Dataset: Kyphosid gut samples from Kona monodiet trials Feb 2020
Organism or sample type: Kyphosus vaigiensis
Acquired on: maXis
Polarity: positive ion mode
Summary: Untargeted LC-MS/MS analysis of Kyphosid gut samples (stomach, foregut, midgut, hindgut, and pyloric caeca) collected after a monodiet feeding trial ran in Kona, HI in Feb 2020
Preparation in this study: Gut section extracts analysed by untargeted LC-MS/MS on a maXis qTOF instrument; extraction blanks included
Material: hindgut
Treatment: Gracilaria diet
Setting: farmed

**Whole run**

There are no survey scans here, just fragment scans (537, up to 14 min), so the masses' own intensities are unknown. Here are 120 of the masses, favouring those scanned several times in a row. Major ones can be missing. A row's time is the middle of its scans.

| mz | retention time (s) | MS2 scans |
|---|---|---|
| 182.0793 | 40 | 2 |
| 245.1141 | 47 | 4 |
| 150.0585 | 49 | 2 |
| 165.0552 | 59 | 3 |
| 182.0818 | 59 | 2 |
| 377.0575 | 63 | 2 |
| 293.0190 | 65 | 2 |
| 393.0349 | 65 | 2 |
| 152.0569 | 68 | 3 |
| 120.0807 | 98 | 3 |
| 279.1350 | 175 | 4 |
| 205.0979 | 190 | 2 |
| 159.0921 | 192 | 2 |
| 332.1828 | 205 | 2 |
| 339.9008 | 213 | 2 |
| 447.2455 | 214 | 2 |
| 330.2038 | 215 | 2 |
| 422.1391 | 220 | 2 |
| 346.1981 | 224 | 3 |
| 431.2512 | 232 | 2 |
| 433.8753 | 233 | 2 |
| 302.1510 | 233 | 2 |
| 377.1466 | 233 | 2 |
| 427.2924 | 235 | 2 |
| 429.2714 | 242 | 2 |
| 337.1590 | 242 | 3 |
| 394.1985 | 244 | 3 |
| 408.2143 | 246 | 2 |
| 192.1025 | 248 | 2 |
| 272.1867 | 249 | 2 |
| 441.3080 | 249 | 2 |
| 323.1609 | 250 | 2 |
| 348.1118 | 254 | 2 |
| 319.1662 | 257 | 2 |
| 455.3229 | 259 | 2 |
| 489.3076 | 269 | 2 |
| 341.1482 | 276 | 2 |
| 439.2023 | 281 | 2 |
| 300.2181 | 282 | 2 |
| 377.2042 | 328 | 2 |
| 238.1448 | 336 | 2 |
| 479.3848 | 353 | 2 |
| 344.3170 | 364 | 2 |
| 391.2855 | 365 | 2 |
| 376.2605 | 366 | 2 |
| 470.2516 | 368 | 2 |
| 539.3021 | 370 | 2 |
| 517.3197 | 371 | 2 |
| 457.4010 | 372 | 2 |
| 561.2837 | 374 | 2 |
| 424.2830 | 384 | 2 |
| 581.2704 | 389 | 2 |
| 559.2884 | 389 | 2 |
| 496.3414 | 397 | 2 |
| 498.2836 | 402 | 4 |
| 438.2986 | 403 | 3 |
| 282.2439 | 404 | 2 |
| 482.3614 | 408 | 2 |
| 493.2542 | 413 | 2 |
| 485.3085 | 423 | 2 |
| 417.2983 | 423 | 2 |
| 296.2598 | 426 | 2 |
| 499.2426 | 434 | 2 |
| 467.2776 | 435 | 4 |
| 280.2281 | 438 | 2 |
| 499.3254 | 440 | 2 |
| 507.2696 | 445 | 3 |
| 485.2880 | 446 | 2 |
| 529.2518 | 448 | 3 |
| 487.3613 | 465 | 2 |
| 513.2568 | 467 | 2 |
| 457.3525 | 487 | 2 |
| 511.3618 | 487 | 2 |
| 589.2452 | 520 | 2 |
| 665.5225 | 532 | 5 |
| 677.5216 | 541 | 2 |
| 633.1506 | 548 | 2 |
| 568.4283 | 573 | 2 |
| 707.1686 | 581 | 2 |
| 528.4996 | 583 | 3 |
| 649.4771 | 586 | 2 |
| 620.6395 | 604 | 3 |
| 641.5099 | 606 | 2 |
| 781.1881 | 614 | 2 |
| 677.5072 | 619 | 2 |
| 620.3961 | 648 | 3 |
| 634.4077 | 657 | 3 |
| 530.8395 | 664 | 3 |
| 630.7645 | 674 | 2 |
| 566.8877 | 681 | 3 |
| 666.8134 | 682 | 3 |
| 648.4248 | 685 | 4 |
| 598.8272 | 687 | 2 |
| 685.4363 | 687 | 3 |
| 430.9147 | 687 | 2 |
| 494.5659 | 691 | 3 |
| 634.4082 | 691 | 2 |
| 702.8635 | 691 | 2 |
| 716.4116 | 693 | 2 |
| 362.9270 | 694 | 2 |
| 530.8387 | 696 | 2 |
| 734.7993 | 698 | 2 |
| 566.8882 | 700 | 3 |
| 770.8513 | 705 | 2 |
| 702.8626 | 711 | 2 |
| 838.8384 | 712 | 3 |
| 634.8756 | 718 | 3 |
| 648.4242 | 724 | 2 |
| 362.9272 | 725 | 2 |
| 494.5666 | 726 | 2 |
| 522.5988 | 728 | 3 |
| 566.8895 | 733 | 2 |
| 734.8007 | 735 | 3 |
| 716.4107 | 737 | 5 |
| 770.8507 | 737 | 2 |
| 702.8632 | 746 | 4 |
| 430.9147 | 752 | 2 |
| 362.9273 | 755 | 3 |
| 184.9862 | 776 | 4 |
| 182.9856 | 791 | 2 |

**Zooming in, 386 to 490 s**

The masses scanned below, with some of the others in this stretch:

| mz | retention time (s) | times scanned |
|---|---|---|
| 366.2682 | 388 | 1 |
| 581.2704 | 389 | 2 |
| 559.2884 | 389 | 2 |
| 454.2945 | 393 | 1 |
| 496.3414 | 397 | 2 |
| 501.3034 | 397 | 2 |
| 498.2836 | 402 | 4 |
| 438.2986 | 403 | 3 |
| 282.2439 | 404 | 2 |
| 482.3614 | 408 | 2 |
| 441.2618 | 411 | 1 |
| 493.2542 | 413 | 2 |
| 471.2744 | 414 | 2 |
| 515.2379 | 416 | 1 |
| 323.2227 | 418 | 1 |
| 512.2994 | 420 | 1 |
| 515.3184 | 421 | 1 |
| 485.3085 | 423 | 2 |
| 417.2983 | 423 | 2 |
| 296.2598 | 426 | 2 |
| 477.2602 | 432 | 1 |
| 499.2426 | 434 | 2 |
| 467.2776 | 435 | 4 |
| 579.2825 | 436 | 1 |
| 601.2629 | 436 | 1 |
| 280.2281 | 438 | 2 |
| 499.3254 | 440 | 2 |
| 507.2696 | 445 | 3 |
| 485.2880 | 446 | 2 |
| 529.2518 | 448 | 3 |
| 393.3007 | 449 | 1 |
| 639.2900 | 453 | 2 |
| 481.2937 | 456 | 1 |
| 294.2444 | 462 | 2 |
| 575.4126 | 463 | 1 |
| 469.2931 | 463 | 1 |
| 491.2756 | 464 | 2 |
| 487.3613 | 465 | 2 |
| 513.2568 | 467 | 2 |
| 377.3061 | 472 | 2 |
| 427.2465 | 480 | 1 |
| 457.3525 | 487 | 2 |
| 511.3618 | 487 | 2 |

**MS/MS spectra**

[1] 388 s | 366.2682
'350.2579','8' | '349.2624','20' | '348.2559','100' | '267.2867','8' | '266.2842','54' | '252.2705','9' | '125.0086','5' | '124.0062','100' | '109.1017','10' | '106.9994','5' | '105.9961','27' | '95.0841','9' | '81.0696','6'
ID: Peaks explained: 348.2559 C18H38NO3S+, 266.2842 C18H36N+, 124.0062 C2H6NO3S+, 105.9961 C2H4NO2S+. Likely formula C18H39NO4S ([M+H]+, ion C18H40NO4S+). Class: Organic sulfonic acids and derivatives.
Structure candidates for C18H39NO4S [M+H]+, most likely first: 2-amino-3-hydroxy-octadecane-1-sulfonate, CCCCCCCCCCCCCCCC(O)C(N)CS(=O)(=O)O (0.49); none of these (0.51)

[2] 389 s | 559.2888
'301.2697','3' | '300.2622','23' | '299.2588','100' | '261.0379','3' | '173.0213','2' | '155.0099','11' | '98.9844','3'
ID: Assigned product ions: 299.2588 C18H35O3+, 155.0099 C3H8O5P+. The ion is C24H48O12P+. Class: Glycerophospholipids.

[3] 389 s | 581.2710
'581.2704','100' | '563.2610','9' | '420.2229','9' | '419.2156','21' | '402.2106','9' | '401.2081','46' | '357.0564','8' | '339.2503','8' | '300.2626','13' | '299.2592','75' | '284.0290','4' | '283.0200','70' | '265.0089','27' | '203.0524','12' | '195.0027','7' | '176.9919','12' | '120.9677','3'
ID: Neutral losses: C6H10O5 to 419.2156. Likely the lipid LPI 15:0 (C24H47O12P, [M+Na]+).

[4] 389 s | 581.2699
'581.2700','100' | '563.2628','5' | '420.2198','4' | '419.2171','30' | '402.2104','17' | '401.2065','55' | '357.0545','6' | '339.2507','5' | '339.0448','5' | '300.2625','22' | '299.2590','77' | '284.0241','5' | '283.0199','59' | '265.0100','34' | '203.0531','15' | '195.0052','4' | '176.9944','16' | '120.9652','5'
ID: Neutral losses: C6H10O5 to 419.2171, C6H12O6 to 401.2065. Likely the lipid LPI 15:0 (C24H47O12P, [M+Na]+).

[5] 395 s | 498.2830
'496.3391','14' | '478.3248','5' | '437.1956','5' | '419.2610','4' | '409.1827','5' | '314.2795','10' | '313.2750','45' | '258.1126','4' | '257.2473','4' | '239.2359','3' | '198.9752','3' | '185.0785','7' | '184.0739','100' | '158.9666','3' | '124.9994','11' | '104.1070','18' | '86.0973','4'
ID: Assigned ions: 313.2750 C19H37O3+, 184.0739 C5H15NO4P+, 124.9994 C2H6O4P+, 104.1070 C5H14NO+. A weak lead: LPS 16:0, C22H44NO9P, [M+H]+.

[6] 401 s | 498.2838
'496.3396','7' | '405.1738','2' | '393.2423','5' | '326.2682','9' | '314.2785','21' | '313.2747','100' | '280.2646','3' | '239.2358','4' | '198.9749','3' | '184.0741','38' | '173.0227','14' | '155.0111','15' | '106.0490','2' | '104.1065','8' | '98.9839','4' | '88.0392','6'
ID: Peaks explained: 313.2747 C19H37O3+, 184.0741 C5H15NO4P+. Likely the lipid LPS 16:0 (C22H44NO9P, [M+H]+).

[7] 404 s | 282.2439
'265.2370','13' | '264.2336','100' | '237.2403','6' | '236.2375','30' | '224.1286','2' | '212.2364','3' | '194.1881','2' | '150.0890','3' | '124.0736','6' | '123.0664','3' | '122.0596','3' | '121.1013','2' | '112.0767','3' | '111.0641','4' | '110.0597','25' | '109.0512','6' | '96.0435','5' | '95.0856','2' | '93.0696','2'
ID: The ion is C17H32NO2+.

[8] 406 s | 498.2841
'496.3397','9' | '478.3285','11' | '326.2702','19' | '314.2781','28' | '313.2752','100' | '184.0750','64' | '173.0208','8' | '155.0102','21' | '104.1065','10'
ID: A weak lead: LPS 16:0, C22H44NO9P, [M+H]+.

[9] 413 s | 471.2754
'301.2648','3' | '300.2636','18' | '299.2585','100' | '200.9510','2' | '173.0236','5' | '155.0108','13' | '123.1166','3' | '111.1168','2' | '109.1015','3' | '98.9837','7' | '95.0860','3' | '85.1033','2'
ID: Lipid LPG 15:0 (C21H43O9P, [M+H]+); chains and positions are not fixed.

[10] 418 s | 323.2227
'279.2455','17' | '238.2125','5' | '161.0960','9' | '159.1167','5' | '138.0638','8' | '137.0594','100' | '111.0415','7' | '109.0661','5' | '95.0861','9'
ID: Likely formula C19H30O4 ([M+H]+, ion C19H31O4+).
Structure candidates for C19H30O4 [M+H]+, most likely first: 8-Gingerol, CCCCCCCC(O)CC(=O)CCc1ccc(O)c(OC)c1 (0.29); none of these (0.71)

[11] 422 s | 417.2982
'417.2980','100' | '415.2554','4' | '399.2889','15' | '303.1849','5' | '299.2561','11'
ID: Tentative composition C24H42NaO4+. This scan alone may not settle the call.

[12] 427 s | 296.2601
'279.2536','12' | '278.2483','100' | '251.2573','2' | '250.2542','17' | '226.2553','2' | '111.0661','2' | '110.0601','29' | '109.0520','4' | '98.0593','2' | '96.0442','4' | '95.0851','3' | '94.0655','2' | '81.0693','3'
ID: Assigned product ions: 278.2483 C18H32NO+, 250.2542 C17H32N+, 110.0601 C6H8NO+. The ion is C18H34NO2+.

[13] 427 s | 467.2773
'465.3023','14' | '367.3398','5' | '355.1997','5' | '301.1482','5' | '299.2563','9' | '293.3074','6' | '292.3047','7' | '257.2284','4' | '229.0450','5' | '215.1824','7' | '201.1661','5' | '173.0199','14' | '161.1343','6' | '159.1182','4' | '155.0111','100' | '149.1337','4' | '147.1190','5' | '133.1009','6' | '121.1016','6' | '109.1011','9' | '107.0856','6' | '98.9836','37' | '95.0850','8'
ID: Assigned ions: 173.0199 C3H10O6P+, 155.0111 C3H8O5P+, 98.9836 H4O4P+. Likely formula C22H43O8P ([M+H]+, ion C22H44O8P+). Class: Glycerophospholipids.

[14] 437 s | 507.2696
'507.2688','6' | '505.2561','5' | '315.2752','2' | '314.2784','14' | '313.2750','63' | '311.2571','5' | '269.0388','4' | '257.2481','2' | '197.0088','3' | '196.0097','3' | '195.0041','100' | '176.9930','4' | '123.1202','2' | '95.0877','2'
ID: Likely the lipid LPG 16:0 (C22H45O9P, [M+Na]+).

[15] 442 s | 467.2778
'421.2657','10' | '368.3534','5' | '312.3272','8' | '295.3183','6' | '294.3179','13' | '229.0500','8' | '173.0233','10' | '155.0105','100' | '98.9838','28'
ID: The ion is C22H44O8P+. Class: Glycerophospholipids. This scan alone may not settle the call.

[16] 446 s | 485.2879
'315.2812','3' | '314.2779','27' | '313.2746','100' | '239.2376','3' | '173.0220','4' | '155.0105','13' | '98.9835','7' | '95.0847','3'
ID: Appears at about the same time as scan 14, and the two masses fit one molecule, C22H45O9P, as [M+Na]+ there and [M+H]+ here. C22H45O9P, seen as [M+H]+: LPG 16:0. Branching and the place of the chain on the backbone are not determined. (lysophosphatidylglycerol)

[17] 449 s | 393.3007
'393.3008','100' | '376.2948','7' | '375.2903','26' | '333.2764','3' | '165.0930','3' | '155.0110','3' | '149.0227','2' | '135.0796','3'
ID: Likely formula C24H40O4 ([M+H]+, ion C24H41O4+).

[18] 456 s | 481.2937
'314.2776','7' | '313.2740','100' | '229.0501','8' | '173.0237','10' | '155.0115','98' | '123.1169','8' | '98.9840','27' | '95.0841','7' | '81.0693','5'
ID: Fragments with one fitting formula: 123.1169 C9H15+, 81.0693 C6H9+.

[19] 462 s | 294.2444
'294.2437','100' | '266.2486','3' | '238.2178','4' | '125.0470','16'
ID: Neutral losses: CO to 266.2486. Tentative composition C18H32NO2+.

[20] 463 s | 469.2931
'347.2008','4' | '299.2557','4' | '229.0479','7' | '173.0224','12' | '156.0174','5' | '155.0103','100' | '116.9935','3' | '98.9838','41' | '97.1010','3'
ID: Fragments: 229.0479 C6H14O7P+, 155.0103 C3H8O5P+, 98.9838 H4O4P+. A weak lead: LPG O-16:1, C22H45O8P, [M+H]+.

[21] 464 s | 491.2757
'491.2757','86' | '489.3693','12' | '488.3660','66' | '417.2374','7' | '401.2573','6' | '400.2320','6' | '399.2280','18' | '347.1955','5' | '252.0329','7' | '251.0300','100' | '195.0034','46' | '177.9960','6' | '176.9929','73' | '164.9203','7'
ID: Elutes with scan 20, and the two masses fit one molecule, C22H45O8P, as [M+H]+ there and [M+Na]+ here. A weak lead: LPG O-16:1, C22H45O8P, [M+Na]+.

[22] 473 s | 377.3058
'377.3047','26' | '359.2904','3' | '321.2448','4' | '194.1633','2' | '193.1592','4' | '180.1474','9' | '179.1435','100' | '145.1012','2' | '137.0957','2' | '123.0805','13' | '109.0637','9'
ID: Peaks explained: 179.1435 C12H19O+, 123.0805 C8H11O+. Likely formula C24H40O3 ([M+H]+, ion C24H41O3+).
Structure candidates for C24H40O3 [M+H]+, most likely first: CCCCCc1oc(C=CCCCCCCCCCCC(=O)O)c(C)c1C (in silico) (0.14); none of these (0.86)

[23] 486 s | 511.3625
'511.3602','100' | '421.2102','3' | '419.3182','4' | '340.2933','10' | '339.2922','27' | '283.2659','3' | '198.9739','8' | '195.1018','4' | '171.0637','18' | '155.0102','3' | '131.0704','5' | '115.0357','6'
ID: Assigned product ions: 195.1018 C11H15O3+, 131.0704 C6H11O3+, 115.0357 C3H8NaO3+. Tentative composition C27H52NaO7+.

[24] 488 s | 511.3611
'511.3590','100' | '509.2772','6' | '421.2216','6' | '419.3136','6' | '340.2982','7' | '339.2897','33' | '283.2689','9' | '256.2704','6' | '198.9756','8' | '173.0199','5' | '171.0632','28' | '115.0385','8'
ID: Fragments with one fitting formula: 115.0385 C5H7O3+. Candidate ion formulas, none certain: C27H52NaO7+, score 0.10.

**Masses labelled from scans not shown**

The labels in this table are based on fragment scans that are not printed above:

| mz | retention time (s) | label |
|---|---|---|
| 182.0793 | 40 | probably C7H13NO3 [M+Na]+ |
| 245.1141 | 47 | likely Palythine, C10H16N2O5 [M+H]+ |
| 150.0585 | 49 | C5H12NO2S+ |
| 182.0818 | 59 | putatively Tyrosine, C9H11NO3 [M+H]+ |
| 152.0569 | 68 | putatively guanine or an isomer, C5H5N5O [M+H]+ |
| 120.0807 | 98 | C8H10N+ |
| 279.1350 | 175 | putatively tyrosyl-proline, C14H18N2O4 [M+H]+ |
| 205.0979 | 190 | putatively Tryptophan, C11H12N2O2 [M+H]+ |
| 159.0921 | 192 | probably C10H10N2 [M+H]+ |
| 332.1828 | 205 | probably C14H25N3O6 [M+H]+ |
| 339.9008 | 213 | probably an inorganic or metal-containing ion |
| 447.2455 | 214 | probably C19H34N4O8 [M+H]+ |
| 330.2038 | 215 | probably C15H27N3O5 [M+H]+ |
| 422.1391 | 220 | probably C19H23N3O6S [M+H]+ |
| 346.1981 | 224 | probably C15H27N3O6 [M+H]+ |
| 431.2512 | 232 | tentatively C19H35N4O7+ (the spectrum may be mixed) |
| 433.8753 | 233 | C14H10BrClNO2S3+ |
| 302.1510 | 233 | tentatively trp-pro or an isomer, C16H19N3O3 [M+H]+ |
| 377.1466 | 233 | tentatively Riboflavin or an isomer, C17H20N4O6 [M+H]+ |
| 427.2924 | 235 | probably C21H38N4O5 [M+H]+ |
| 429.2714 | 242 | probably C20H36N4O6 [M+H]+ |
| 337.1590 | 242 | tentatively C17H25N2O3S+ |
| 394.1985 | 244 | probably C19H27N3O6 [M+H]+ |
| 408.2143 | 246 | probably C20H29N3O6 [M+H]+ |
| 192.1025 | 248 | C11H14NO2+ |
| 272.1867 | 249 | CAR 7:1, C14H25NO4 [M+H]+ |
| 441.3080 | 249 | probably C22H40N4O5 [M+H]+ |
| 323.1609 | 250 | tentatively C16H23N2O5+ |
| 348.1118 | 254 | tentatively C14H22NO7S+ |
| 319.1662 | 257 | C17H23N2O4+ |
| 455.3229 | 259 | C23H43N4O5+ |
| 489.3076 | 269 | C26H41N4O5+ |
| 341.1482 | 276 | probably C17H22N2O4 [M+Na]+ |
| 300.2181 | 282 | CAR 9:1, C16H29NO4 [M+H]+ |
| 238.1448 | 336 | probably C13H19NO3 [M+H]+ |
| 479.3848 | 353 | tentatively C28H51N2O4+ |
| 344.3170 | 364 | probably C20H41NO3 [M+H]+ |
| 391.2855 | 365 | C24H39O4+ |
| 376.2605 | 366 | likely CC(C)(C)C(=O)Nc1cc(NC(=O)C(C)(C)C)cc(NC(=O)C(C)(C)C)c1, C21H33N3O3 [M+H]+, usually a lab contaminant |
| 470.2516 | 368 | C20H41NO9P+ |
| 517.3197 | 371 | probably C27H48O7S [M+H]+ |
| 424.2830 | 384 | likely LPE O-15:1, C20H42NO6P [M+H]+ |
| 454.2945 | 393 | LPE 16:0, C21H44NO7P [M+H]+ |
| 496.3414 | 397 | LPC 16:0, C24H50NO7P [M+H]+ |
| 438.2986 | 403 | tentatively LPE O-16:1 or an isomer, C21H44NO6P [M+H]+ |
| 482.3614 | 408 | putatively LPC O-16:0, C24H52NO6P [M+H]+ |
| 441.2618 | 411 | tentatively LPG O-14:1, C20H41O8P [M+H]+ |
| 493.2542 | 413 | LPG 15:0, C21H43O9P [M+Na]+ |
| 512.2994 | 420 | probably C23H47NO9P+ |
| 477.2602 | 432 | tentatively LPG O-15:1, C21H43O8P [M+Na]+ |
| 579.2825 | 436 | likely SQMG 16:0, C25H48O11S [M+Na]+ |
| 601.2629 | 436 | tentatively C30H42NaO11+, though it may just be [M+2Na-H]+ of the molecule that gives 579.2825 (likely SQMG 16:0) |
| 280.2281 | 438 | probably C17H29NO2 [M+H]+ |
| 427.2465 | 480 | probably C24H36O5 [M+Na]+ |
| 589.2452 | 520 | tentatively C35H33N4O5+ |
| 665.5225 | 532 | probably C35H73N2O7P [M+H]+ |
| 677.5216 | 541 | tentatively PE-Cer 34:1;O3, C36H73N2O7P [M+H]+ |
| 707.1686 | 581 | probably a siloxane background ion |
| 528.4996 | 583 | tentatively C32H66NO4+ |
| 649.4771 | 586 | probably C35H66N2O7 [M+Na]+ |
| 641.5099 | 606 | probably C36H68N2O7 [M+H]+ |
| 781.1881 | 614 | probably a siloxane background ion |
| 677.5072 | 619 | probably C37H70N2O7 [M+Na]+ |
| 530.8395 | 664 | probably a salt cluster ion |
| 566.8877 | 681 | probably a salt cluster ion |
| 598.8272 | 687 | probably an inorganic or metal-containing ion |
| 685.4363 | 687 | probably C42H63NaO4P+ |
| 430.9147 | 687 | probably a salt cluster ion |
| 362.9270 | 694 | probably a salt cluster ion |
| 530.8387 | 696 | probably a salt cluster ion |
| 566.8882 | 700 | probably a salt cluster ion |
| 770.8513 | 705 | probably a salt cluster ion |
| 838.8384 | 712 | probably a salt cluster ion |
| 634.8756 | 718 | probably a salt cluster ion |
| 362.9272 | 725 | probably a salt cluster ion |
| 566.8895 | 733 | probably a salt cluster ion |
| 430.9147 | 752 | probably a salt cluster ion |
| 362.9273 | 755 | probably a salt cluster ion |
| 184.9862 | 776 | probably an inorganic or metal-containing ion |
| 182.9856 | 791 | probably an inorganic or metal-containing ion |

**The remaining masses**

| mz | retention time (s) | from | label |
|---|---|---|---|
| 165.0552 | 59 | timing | probably [M+H-NH3]+ of the molecule that gives 182.0818 (putatively Tyrosine) |
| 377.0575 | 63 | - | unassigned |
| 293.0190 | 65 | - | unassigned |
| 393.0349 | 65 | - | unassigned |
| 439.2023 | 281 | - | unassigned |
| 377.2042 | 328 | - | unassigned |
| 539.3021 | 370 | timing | probably [M+Na]+ of the molecule that gives 517.3197 (C27H48O7S) |
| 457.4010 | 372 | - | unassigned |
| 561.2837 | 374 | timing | probably [M+2Na-H]+ of the molecule that gives 517.3197 (C27H48O7S) |
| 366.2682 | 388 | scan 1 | probably C18H39NO4S [M+H]+ |
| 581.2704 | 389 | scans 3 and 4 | likely LPI 15:0, C24H47O12P [M+Na]+ |
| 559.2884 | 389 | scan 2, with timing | probably [M+H]+ of the molecule that gives 581.2704 (likely LPI 15:0) |
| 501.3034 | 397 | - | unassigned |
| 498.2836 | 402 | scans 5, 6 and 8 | likely LPS 16:0, C22H44NO9P [M+H]+ |
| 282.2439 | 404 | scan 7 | C17H32NO2+ |
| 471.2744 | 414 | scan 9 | LPG 15:0, C21H43O9P [M+H]+ |
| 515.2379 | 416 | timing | probably [M+2Na-H]+ of the molecule that gives 471.2744 (LPG 15:0) |
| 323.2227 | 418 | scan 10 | probably C19H30O4 [M+H]+ |
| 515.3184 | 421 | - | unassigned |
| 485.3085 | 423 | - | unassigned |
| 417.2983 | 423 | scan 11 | tentatively C24H42NaO4+ |
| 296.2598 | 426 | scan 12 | C18H34NO2+ |
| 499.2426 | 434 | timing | probably [M+2Na-H]+ of the molecule that gives 477.2602 (tentatively LPG O-15:1) |
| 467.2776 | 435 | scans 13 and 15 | probably C22H43O8P [M+H]+ |
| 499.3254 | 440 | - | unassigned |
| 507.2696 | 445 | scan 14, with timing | probably [M+Na]+ of the molecule that gives 485.2880 (putatively LPG 16:0) |
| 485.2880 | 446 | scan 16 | putatively LPG 16:0, C22H45O9P [M+H]+ |
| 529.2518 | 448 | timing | probably [M+2Na-H]+ of the molecule that gives 485.2880 (putatively LPG 16:0) |
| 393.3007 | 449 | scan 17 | probably C24H40O4 [M+H]+ |
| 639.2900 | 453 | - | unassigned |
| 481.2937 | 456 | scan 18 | unassigned |
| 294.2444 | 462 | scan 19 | tentatively C18H32NO2+ |
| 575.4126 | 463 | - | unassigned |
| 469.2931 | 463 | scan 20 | tentatively LPG O-16:1, C22H45O8P [M+H]+ |
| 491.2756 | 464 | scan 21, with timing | probably [M+Na]+ of the molecule that gives 469.2931 (tentatively LPG O-16:1) |
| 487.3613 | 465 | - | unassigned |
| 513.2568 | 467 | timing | probably [M+2Na-H]+ of the molecule that gives 469.2931 (tentatively LPG O-16:1) |
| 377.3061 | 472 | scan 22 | probably C24H40O3 [M+H]+ |
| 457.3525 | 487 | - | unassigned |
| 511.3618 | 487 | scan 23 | tentatively C27H52NaO7+ |
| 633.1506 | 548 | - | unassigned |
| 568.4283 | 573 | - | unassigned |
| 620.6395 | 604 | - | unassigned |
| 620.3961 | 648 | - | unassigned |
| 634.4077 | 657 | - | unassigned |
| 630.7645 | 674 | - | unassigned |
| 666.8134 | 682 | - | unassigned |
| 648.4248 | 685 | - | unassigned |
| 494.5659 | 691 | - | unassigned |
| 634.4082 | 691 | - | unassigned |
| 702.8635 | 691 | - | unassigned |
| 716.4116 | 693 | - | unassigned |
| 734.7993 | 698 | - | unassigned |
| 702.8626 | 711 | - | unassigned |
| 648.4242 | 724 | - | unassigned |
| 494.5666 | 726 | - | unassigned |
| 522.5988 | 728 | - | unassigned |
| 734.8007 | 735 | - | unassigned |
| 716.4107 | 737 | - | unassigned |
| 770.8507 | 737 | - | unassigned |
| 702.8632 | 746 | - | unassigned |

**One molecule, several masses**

- At 59 s, 2 masses probably come from one molecule, putatively Tyrosine (C9H11NO3): 182.0818 [M+H]+ and 165.0552 [M+H-NH3]+.
- At 371 s, 3 masses probably come from one molecule, C27H48O7S: 517.3197 [M+H]+, 539.3021 [M+Na]+ and 561.2837 [M+2Na-H]+.
- At 389 s, 2 masses probably come from one molecule, likely LPI 15:0 (C24H47O12P): 581.2704 [M+Na]+ and 559.2884 [M+H]+.
- At 414 s, 2 masses probably come from one molecule, LPG 15:0 (C21H43O9P): 471.2744 [M+H]+ and 515.2379 [M+2Na-H]+.
- At 432 s, 2 masses probably come from one molecule, tentatively LPG O-15:1 (C21H43O8P): 477.2602 [M+Na]+ and 499.2426 [M+2Na-H]+.
- At 446 s, 3 masses probably come from one molecule, putatively LPG 16:0 (C22H45O9P): 485.2880 [M+H]+, 507.2696 [M+Na]+ and 529.2518 [M+2Na-H]+.
- At 463 s, 3 masses probably come from one molecule, tentatively LPG O-16:1 (C22H45O8P): 469.2931 [M+H]+, 491.2756 [M+Na]+ and 513.2568 [M+2Na-H]+.